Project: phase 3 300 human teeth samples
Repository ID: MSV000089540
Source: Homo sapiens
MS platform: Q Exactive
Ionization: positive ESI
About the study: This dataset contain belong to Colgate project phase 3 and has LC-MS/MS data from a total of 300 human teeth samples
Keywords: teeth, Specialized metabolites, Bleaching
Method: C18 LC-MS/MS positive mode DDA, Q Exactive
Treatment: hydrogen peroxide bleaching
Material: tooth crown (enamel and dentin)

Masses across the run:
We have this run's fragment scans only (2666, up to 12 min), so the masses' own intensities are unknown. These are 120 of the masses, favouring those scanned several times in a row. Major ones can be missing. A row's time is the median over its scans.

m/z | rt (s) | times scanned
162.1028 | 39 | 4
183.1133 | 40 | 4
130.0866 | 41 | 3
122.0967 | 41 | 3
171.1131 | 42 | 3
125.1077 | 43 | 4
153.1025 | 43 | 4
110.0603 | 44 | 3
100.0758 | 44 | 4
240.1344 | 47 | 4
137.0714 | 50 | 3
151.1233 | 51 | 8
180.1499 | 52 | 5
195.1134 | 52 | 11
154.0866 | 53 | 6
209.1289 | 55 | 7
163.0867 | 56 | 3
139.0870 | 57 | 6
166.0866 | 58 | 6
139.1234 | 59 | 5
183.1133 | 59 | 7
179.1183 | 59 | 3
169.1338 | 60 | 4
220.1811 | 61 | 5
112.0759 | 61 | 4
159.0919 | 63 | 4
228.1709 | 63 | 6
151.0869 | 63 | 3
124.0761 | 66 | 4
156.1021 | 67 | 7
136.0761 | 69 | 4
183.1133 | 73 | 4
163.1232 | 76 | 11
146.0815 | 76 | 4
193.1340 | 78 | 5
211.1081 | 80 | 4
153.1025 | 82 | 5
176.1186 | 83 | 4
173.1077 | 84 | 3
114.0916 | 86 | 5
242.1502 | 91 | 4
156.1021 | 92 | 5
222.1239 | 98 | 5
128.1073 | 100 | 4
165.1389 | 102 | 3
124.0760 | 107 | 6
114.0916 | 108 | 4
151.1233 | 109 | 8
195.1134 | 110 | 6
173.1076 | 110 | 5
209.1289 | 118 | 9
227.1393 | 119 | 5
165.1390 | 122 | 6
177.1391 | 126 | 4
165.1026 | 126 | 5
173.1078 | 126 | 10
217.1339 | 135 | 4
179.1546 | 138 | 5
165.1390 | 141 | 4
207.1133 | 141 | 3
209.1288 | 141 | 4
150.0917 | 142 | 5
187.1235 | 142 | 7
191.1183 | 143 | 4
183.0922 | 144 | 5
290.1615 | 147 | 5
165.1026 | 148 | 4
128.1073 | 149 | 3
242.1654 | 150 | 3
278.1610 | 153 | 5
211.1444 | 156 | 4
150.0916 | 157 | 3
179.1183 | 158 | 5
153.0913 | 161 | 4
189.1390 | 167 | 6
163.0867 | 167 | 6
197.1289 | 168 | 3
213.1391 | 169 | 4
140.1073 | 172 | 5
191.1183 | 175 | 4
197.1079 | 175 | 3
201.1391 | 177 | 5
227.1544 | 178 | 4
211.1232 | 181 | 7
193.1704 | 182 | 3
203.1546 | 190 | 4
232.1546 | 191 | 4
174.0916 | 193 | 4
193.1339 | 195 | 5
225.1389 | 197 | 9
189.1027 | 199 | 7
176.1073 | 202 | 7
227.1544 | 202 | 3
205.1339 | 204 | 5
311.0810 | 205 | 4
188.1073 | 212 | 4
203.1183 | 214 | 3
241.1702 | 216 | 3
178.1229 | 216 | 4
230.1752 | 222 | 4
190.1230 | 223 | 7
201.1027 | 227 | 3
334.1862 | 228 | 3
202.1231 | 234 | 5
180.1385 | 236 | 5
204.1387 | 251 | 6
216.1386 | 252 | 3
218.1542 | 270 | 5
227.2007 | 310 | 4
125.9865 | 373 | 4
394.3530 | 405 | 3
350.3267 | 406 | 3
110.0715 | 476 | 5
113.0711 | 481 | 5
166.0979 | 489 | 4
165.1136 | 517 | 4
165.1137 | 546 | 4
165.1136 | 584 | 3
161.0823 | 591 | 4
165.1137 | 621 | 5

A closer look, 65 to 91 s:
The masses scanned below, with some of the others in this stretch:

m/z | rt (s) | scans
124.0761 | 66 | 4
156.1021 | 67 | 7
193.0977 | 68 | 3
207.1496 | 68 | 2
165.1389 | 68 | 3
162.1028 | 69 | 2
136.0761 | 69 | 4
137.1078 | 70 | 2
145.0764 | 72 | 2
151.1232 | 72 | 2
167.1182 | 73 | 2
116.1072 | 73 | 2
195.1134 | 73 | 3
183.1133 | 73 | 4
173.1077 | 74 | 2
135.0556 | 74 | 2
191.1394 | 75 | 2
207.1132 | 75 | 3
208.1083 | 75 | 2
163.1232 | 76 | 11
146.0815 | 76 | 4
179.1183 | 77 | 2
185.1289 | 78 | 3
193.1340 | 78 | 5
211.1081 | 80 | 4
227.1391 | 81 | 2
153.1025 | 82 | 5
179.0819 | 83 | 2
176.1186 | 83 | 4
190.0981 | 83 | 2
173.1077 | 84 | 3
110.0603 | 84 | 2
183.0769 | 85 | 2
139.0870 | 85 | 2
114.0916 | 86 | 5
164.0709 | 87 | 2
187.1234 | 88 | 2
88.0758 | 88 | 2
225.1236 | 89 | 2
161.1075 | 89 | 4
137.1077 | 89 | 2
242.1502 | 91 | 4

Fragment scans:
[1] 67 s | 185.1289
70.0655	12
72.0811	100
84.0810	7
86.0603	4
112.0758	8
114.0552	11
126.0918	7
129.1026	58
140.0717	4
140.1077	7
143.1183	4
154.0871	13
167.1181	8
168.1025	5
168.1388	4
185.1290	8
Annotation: The ion is C9H17N2O2+.
Peak assignments: 185.1290 = C9H17N2O2+ precursor; 168.1025 = C9H14NO2+ (NH3 lost); 167.1181 = C9H15N2O+ (H2O lost); 154.0871 = C8H12NO2+ (CH5N lost); 143.1183 = C7H15N2O+ (C2H2O lost); 140.1077 = C8H14NO+ (CH3NO lost); 140.0717 = C7H10NO2+ (C2H7N lost); 129.1026 = C6H13N2O+ (C3H4O lost); 126.0918 = C7H12NO+ (C2H5NO lost); 114.0552 = C5H8NO2+ (C4H9N lost); 112.0758 = C6H10NO+ (C3H7NO lost); 86.0603 = C4H8NO+ (C5H9NO lost); 84.0810 = C5H10N+; 72.0811 = C4H10N+; 70.0655 = C4H8N+

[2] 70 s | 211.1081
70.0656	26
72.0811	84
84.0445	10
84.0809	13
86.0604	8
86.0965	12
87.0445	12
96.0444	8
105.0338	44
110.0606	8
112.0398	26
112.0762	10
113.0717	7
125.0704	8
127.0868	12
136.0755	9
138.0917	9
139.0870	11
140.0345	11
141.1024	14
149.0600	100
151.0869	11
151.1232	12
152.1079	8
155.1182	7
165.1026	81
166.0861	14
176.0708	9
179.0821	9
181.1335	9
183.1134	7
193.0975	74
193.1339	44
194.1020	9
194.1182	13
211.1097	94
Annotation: The ion is C10H15N2O3+.
Peak assignments: 211.1097 = C10H15N2O3+ precursor; 193.0975 = C10H13N2O2+ (H2O lost); 183.1134 = C9H15N2O2+ (CO lost); 179.0821 = C9H11N2O2+ (CH4O lost); 176.0708 = C10H10NO2+ (H2O + NH3 lost); 166.0861 = C9H12NO2+ (CH3NO lost); 165.1026 = C9H13N2O+ (CH2O2 lost); 155.1182 = C8H15N2O+ (C2O2 lost); 152.1079 = C9H14NO+ (CHNO2 lost); 151.0869 = C8H11N2O+ (C2H4O2 lost); 149.0600 = C9H9O2+ (CH6N2O lost); 141.1024 = C7H13N2O+ (C3H2O2 lost); 140.0345 = C6H6NO3+ (C4H9N lost); 139.0870 = C7H11N2O+ (C3H4O2 lost); 138.0917 = C8H12NO+ (C2H3NO2 lost); 136.0755 = C8H10NO+ (C2H5NO2 lost); 127.0868 = C6H11N2O+ (C4H4O2 lost); 125.0704 = C6H9N2O+ (C4H6O2 lost); 113.0717 = C5H9N2O+ (C5H6O2 lost); 112.0762 = C6H10NO+ (C4H5NO2 lost); 112.0398 = C5H6NO2+ (C5H9NO lost); 110.0606 = C6H8NO+; 105.0338 = C7H5O+; 96.0444 = C5H6NO+; 87.0445 = C4H7O2+; 86.0965 = C5H12N+; 86.0604 = C4H8NO+; 84.0809 = C5H10N+; 84.0445 = C4H6NO+; 72.0811 = C4H10N+; 70.0656 = C4H8N+

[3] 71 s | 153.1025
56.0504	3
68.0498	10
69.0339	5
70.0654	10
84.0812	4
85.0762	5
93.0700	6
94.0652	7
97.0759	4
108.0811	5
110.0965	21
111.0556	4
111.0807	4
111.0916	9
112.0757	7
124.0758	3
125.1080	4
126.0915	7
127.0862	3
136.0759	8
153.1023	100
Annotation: The ion is C8H13N2O+.
Peak assignments: 153.1023 = C8H13N2O+ precursor; 136.0759 = C8H10NO+ (NH3 lost); 127.0862 = C6H11N2O+ (C2H2 lost); 126.0915 = C7H12NO+ (HCN lost); 125.1080 = C7H13N2+ (CO lost); 124.0758 = C7H10NO+ (CH3N lost); 112.0757 = C6H10NO+ (C2H3N lost); 111.0916 = C6H11N2+ (C2H2O lost); 111.0807 = C7H11O+ (CH2N2 lost); 111.0556 = C5H7N2O+ (C3H6 lost); 110.0965 = C7H12N+ (HNCO lost); 108.0811 = C7H10N+ (CH3NO lost); 97.0759 = C5H9N2+ (C3H4O lost); 94.0652 = C6H8N+ (C2H5NO lost); 93.0700 = C7H9+ (CH4N2O lost); 85.0762 = C4H9N2+ (C4H4O lost); 84.0812 = C5H10N+ (C3H3NO lost); 70.0654 = C4H8N+ (C4H5NO lost); 69.0339 = C4H5O+ (C4H8N2 lost); 68.0498 = C4H6N+ (C4H7NO lost); 56.0504 = C3H6N+ (C5H7NO lost)

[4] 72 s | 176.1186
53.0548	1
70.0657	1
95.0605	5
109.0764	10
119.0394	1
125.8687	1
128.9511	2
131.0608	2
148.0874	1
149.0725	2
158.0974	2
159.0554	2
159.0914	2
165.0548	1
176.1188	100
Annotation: The ion is C10H14N3+.
Peak assignments: 176.1188 = C10H14N3+ precursor; 159.0914 = C10H11N2+ (NH3 lost); 148.0874 = C8H10N3+ (C2H4 lost); 131.0608 = C8H7N2+ (C2H7N lost); 109.0764 = C6H9N2+ (C4H5N lost); 95.0605 = C5H7N2+ (C5H7N lost); 70.0657 = C4H8N+

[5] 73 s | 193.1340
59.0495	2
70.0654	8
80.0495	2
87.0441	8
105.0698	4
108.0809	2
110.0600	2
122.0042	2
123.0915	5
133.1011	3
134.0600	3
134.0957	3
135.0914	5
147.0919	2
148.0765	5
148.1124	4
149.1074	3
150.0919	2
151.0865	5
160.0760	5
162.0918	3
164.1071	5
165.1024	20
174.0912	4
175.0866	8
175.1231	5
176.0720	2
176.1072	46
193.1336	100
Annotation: The ion is C11H17N2O+.
Peak assignments: 193.1336 = C11H17N2O+ precursor; 176.1072 = C11H14NO+ (NH3 lost); 175.1231 = C11H15N2+ (H2O lost); 165.1024 = C9H13N2O+ (C2H4 lost); 164.1071 = C10H14NO+ (CH3N lost); 162.0918 = C10H12NO+ (CH5N lost); 151.0865 = C8H11N2O+ (C3H6 lost); 150.0919 = C9H12NO+ (C2H5N lost); 149.1074 = C9H13N2+ (C2H4O lost); 148.1124 = C10H14N+ (CH3NO lost); 148.0765 = C9H10NO+ (C2H7N lost); 147.0919 = C9H11N2+ (C2H6O lost); 135.0914 = C8H11N2+ (C3H6O lost); 134.0600 = C8H8NO+ (C3H9N lost); 133.1011 = C10H13+ (CH4N2O lost); 123.0915 = C7H11N2+ (C4H6O lost); 110.0600 = C6H8NO+ (C5H9N lost); 108.0809 = C7H10N+ (C4H7NO lost); 105.0698 = C8H9+ (C3H8N2O lost); 80.0495 = C5H6N+; 70.0654 = C4H8N+; 59.0495 = C3H7O+

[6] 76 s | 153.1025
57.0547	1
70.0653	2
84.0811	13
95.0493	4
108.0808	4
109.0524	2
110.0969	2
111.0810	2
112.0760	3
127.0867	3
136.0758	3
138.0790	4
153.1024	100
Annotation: The ion is C8H13N2O+.
Peak assignments: 153.1024 = C8H13N2O+ precursor; 138.0790 = C7H10N2O+•; 136.0758 = C8H10NO+ (NH3 lost); 127.0867 = C6H11N2O+ (C2H2 lost); 112.0760 = C6H10NO+ (C2H3N lost); 111.0810 = C7H11O+ (CH2N2 lost); 110.0969 = C7H12N+ (HNCO lost); 109.0524 = C6H7NO+•; 108.0808 = C7H10N+ (CH3NO lost); 95.0493 = C6H7O+ (C2H6N2 lost); 84.0811 = C5H10N+ (C3H3NO lost); 70.0653 = C4H8N+ (C4H5NO lost)

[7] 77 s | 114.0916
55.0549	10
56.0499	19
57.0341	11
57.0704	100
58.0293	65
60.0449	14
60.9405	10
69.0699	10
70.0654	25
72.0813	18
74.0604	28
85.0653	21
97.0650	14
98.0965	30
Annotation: The ion is C6H12NO+.
Peak assignments: 97.0650 = C6H9O+ (NH3 lost); 85.0653 = C5H9O+ (CH3N lost); 74.0604 = C3H8NO+ (C3H4 lost); 72.0813 = C4H10N+ (C2H2O lost); 70.0654 = C4H8N+ (C2H4O lost); 69.0699 = C5H9+ (CH3NO lost); 60.0449 = C2H6NO+ (C4H6 lost); 58.0293 = C2H4NO+ (C4H8 lost); 57.0704 = C4H9+ (C2H3NO lost); 57.0341 = C3H5O+ (C3H7N lost); 56.0499 = C3H6N+ (C3H6O lost); 55.0549 = C4H7+ (C2H5NO lost)

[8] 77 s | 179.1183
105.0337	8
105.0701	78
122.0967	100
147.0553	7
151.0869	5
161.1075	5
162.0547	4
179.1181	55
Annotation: The ion is C10H15N2O+. Likely class: Carboxylic acids and derivatives.
Peak assignments: 179.1181 = C10H15N2O+ precursor; 161.1075 = C10H13N2+ (H2O lost); 151.0869 = C8H11N2O+ (C2H4 lost); 122.0967 = C8H12N+ (C2H3NO lost); 105.0701 = C8H9+ (C2H6N2O lost); 105.0337 = C7H5O+ (C3H10N2 lost)

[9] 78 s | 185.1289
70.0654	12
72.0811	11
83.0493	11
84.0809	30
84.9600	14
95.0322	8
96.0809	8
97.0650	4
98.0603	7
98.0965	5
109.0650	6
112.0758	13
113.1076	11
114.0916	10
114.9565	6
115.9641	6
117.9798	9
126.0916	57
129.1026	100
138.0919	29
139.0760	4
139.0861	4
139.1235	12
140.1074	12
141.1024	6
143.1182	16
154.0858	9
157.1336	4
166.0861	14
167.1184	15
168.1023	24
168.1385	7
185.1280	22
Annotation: The ion is C9H17N2O2+.
Peak assignments: 185.1280 = C9H17N2O2+ precursor; 168.1023 = C9H14NO2+ (NH3 lost); 167.1184 = C9H15N2O+ (H2O lost); 157.1336 = C8H17N2O+ (CO lost); 154.0858 = C8H12NO2+ (CH5N lost); 143.1182 = C7H15N2O+ (C2H2O lost); 141.1024 = C7H13N2O+ (C2H4O lost); 140.1074 = C8H14NO+ (CH3NO lost); 139.1235 = C8H15N2+ (CH2O2 lost); 139.0861 = C7H11N2O+ (C2H6O lost); 139.0760 = C8H11O2+ (CH6N2 lost); 138.0919 = C8H12NO+ (CH5NO lost); 129.1026 = C6H13N2O+ (C3H4O lost); 126.0916 = C7H12NO+ (C2H5NO lost); 114.0916 = C6H12NO+ (C3H5NO lost); 113.1076 = C6H13N2+ (C3H4O2 lost); 112.0758 = C6H10NO+ (C3H7NO lost); 109.0650 = C7H9O+ (C2H8N2O lost); 98.0965 = C6H12N+ (C3H5NO2 lost); 98.0603 = C5H8NO+ (C4H9NO lost); 97.0650 = C6H9O+ (C3H8N2O lost); 96.0809 = C6H10N+ (C3H7NO2 lost); 84.0809 = C5H10N+; 83.0493 = C5H7O+; 72.0811 = C4H10N+; 70.0654 = C4H8N+

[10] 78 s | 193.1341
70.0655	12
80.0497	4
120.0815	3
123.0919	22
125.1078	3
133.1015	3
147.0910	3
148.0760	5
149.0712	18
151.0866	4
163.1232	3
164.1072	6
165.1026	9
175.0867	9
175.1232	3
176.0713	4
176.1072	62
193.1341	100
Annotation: The ion is C11H17N2O+.
Peak assignments: 193.1341 = C11H17N2O+ precursor; 176.1072 = C11H14NO+ (NH3 lost); 175.1232 = C11H15N2+ (H2O lost); 165.1026 = C9H13N2O+ (C2H4 lost); 164.1072 = C10H14NO+ (CH3N lost); 163.1232 = C10H15N2+ (CH2O lost); 151.0866 = C8H11N2O+ (C3H6 lost); 149.0712 = C8H9N2O+ (C3H8 lost); 148.0760 = C9H10NO+ (C2H7N lost); 133.1015 = C10H13+ (CH4N2O lost); 125.1078 = C7H13N2+ (C4H4O lost); 123.0919 = C7H11N2+ (C4H6O lost); 120.0815 = C8H10N+ (C3H7NO lost); 80.0497 = C5H6N+; 70.0655 = C4H8N+

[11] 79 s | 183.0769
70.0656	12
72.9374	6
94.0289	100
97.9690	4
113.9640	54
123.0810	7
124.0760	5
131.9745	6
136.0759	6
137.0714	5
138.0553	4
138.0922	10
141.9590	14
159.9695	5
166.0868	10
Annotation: C8H11N2O3+; most likely C8H10N2O3 as [M+H]+. No structure assigned.
Peak assignments: 138.0553 = C7H8NO2+ (CH3NO lost); 137.0714 = C7H9N2O+ (CH2O2 lost); 124.0760 = C7H10NO+ (CHNO2 lost); 94.0289 = C5H4NO+ (C3H7NO2 lost); 70.0656 = C4H8N+
Ranked candidates for C8H10N2O3 [M+H]+: 0.14 2-(1H-pyrrole-2-carbonylamino)propanoic acid, CC(NC(=O)c1ccc[nH]1)C(=O)O; 0.86 not listed

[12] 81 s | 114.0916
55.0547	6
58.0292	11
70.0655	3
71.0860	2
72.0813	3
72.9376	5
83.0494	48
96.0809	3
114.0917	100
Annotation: The ion is C6H12NO+.
Peak assignments: 114.0917 = C6H12NO+ precursor; 96.0809 = C6H10N+ (H2O lost); 83.0494 = C5H7O+ (CH5N lost); 72.0813 = C4H10N+ (C2H2O lost); 71.0860 = C5H11+ (HNCO lost); 70.0655 = C4H8N+ (C2H4O lost); 58.0292 = C2H4NO+ (C4H8 lost); 55.0547 = C4H7+ (C2H5NO lost)

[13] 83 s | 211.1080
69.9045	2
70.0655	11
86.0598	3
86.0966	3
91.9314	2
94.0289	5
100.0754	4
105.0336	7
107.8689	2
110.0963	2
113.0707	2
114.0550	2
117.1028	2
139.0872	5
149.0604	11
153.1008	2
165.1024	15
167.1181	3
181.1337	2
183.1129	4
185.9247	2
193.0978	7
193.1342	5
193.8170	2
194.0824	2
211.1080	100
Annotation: C10H15N2O3+; most likely C10H14N2O3 as [M+H]+. No structure assigned.
Peak assignments: 211.1080 = C10H15N2O3+ precursor; 194.0824 = C10H12NO3+ (NH3 lost); 193.0978 = C10H13N2O2+ (H2O lost); 183.1129 = C9H15N2O2+ (CO lost); 167.1181 = C9H15N2O+ (CO2 lost); 165.1024 = C9H13N2O+ (CH2O2 lost); 149.0604 = C9H9O2+ (CH6N2O lost); 139.0872 = C7H11N2O+ (C3H4O2 lost); 114.0550 = C5H8NO2+ (C5H7NO lost); 113.0707 = C5H9N2O+ (C5H6O2 lost); 110.0963 = C7H12N+; 105.0336 = C7H5O+; 100.0754 = C5H10NO+; 94.0289 = C5H4NO+; 86.0966 = C5H12N+; 86.0598 = C4H8NO+; 70.0655 = C4H8N+
Ranked candidates for C10H14N2O3 [M+H]+: 0.04 Cyclic-Pro-hyp, O=C1C2CC(O)CN2C(=O)C2CCCN12; 0.04 3-methyl-2-(1H-pyrrole-2-carbonylamino)butanoic acid, CC(C)C(NC(=O)c1ccc[nH]1)C(=O)O; 0.03 Pelopurin A, O=C1C2CCCN2C(=O)C2(O)CCCN12; 0.89 not listed

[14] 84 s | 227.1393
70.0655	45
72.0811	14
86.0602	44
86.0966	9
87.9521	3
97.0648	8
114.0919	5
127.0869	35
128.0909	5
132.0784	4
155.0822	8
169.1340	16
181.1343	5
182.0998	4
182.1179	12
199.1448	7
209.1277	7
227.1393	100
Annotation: C11H19N2O3+; most likely C11H18N2O3 as [M+H]+. No structure assigned. Likely class: Carboxylic acids and derivatives.
Peak assignments: 227.1393 = C11H19N2O3+ precursor; 199.1448 = C10H19N2O2+ (CO lost); 182.1179 = C10H16NO2+ (CH3NO lost); 181.1343 = C10H17N2O+ (CH2O2 lost); 169.1340 = C9H17N2O+ (C2H2O2 lost); 155.0822 = C7H11N2O2+ (C4H8O lost); 127.0869 = C6H11N2O+; 114.0919 = C6H12NO+; 97.0648 = C6H9O+; 86.0966 = C5H12N+; 86.0602 = C4H8NO+; 72.0811 = C4H10N+; 70.0655 = C4H8N+

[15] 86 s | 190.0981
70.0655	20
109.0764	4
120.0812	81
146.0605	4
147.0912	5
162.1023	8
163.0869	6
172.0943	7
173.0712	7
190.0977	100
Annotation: The ion is C10H12N3O+.
Peak assignments: 190.0977 = C10H12N3O+ precursor; 173.0712 = C10H9N2O+ (NH3 lost); 163.0869 = C9H11N2O+ (HCN lost); 162.1023 = C9H12N3+ (CO lost); 147.0912 = C9H11N2+ (HNCO lost); 146.0605 = C9H8NO+ (CH4N2 lost); 120.0812 = C8H10N+ (C2H2N2O lost); 109.0764 = C6H9N2+ (C4H3NO lost); 70.0655 = C4H8N+

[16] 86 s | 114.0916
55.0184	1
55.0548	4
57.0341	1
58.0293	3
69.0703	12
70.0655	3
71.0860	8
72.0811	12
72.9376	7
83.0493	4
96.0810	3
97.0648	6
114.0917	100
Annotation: The ion is C6H12NO+.
Peak assignments: 114.0917 = C6H12NO+ precursor; 97.0648 = C6H9O+ (NH3 lost); 96.0810 = C6H10N+ (H2O lost); 83.0493 = C5H7O+ (CH5N lost); 72.0811 = C4H10N+ (C2H2O lost); 71.0860 = C5H11+ (HNCO lost); 70.0655 = C4H8N+ (C2H4O lost); 69.0703 = C5H9+ (CH3NO lost); 58.0293 = C2H4NO+ (C4H8 lost); 57.0341 = C3H5O+ (C3H7N lost); 55.0548 = C4H7+ (C2H5NO lost); 55.0184 = C3H3O+ (C3H9N lost)

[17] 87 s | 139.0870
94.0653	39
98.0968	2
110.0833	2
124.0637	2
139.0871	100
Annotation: The ion is C7H11N2O+.
Peak assignments: 139.0871 = C7H11N2O+ precursor; 94.0653 = C6H8N+ (CH3NO lost)
Ranked candidates for C7H10N2O [M+H]+: 0.20 2,4-Diaminoanisole, COc1ccc(N)cc1N; 0.80 not listed

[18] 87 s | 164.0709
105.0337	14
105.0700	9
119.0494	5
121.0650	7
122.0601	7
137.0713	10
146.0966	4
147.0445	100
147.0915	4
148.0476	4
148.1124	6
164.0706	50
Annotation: The ion is C9H10NO2+.
Peak assignments: 164.0706 = C9H10NO2+ precursor; 147.0445 = C9H7O2+ (NH3 lost); 122.0601 = C7H8NO+ (C2H2O lost); 121.0650 = C8H9O+ (HNCO lost); 119.0494 = C8H7O+ (CH3NO lost); 105.0700 = C8H9+ (CHNO2 lost); 105.0337 = C7H5O+ (C2H5NO lost)

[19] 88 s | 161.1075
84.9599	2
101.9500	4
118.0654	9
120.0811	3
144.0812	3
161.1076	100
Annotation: The ion is C10H13N2+.
Peak assignments: 161.1076 = C10H13N2+ precursor; 144.0812 = C10H10N+ (NH3 lost); 120.0811 = C8H10N+ (C2H3N lost); 118.0654 = C8H8N+ (C2H5N lost)

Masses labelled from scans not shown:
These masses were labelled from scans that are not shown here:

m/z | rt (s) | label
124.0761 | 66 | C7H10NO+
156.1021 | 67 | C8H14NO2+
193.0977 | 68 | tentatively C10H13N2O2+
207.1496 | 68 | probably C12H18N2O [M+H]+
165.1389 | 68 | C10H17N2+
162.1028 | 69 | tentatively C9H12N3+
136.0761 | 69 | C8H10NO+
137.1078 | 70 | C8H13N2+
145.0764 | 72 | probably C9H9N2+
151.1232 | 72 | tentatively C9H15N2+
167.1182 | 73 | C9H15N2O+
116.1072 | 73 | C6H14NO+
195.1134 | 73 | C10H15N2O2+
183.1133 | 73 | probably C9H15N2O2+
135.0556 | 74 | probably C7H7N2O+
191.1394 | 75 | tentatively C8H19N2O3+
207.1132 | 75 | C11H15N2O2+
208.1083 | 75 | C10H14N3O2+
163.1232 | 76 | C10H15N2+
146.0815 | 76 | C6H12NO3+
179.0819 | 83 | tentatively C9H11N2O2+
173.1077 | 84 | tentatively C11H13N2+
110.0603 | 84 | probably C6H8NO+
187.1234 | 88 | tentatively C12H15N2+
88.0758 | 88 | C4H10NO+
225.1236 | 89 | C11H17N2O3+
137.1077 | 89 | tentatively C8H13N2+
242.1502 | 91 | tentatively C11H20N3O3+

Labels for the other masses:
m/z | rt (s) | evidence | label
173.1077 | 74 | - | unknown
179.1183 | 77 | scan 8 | C10H15N2O+
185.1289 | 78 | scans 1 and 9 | C9H17N2O2+
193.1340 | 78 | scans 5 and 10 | C11H17N2O+
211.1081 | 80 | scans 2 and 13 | probably C10H14N2O3 [M+H]+
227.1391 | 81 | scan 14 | probably C11H18N2O3 [M+H]+
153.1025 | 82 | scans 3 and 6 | C8H13N2O+
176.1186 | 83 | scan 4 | C10H14N3+
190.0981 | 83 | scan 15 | C10H12N3O+
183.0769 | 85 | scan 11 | probably C8H10N2O3 [M+H]+
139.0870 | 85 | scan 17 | C7H11N2O+
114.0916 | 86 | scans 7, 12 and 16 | C6H12NO+
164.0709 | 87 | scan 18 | C9H10NO2+
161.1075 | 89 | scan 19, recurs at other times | C10H13N2+ (perhaps background, or a peak's tail)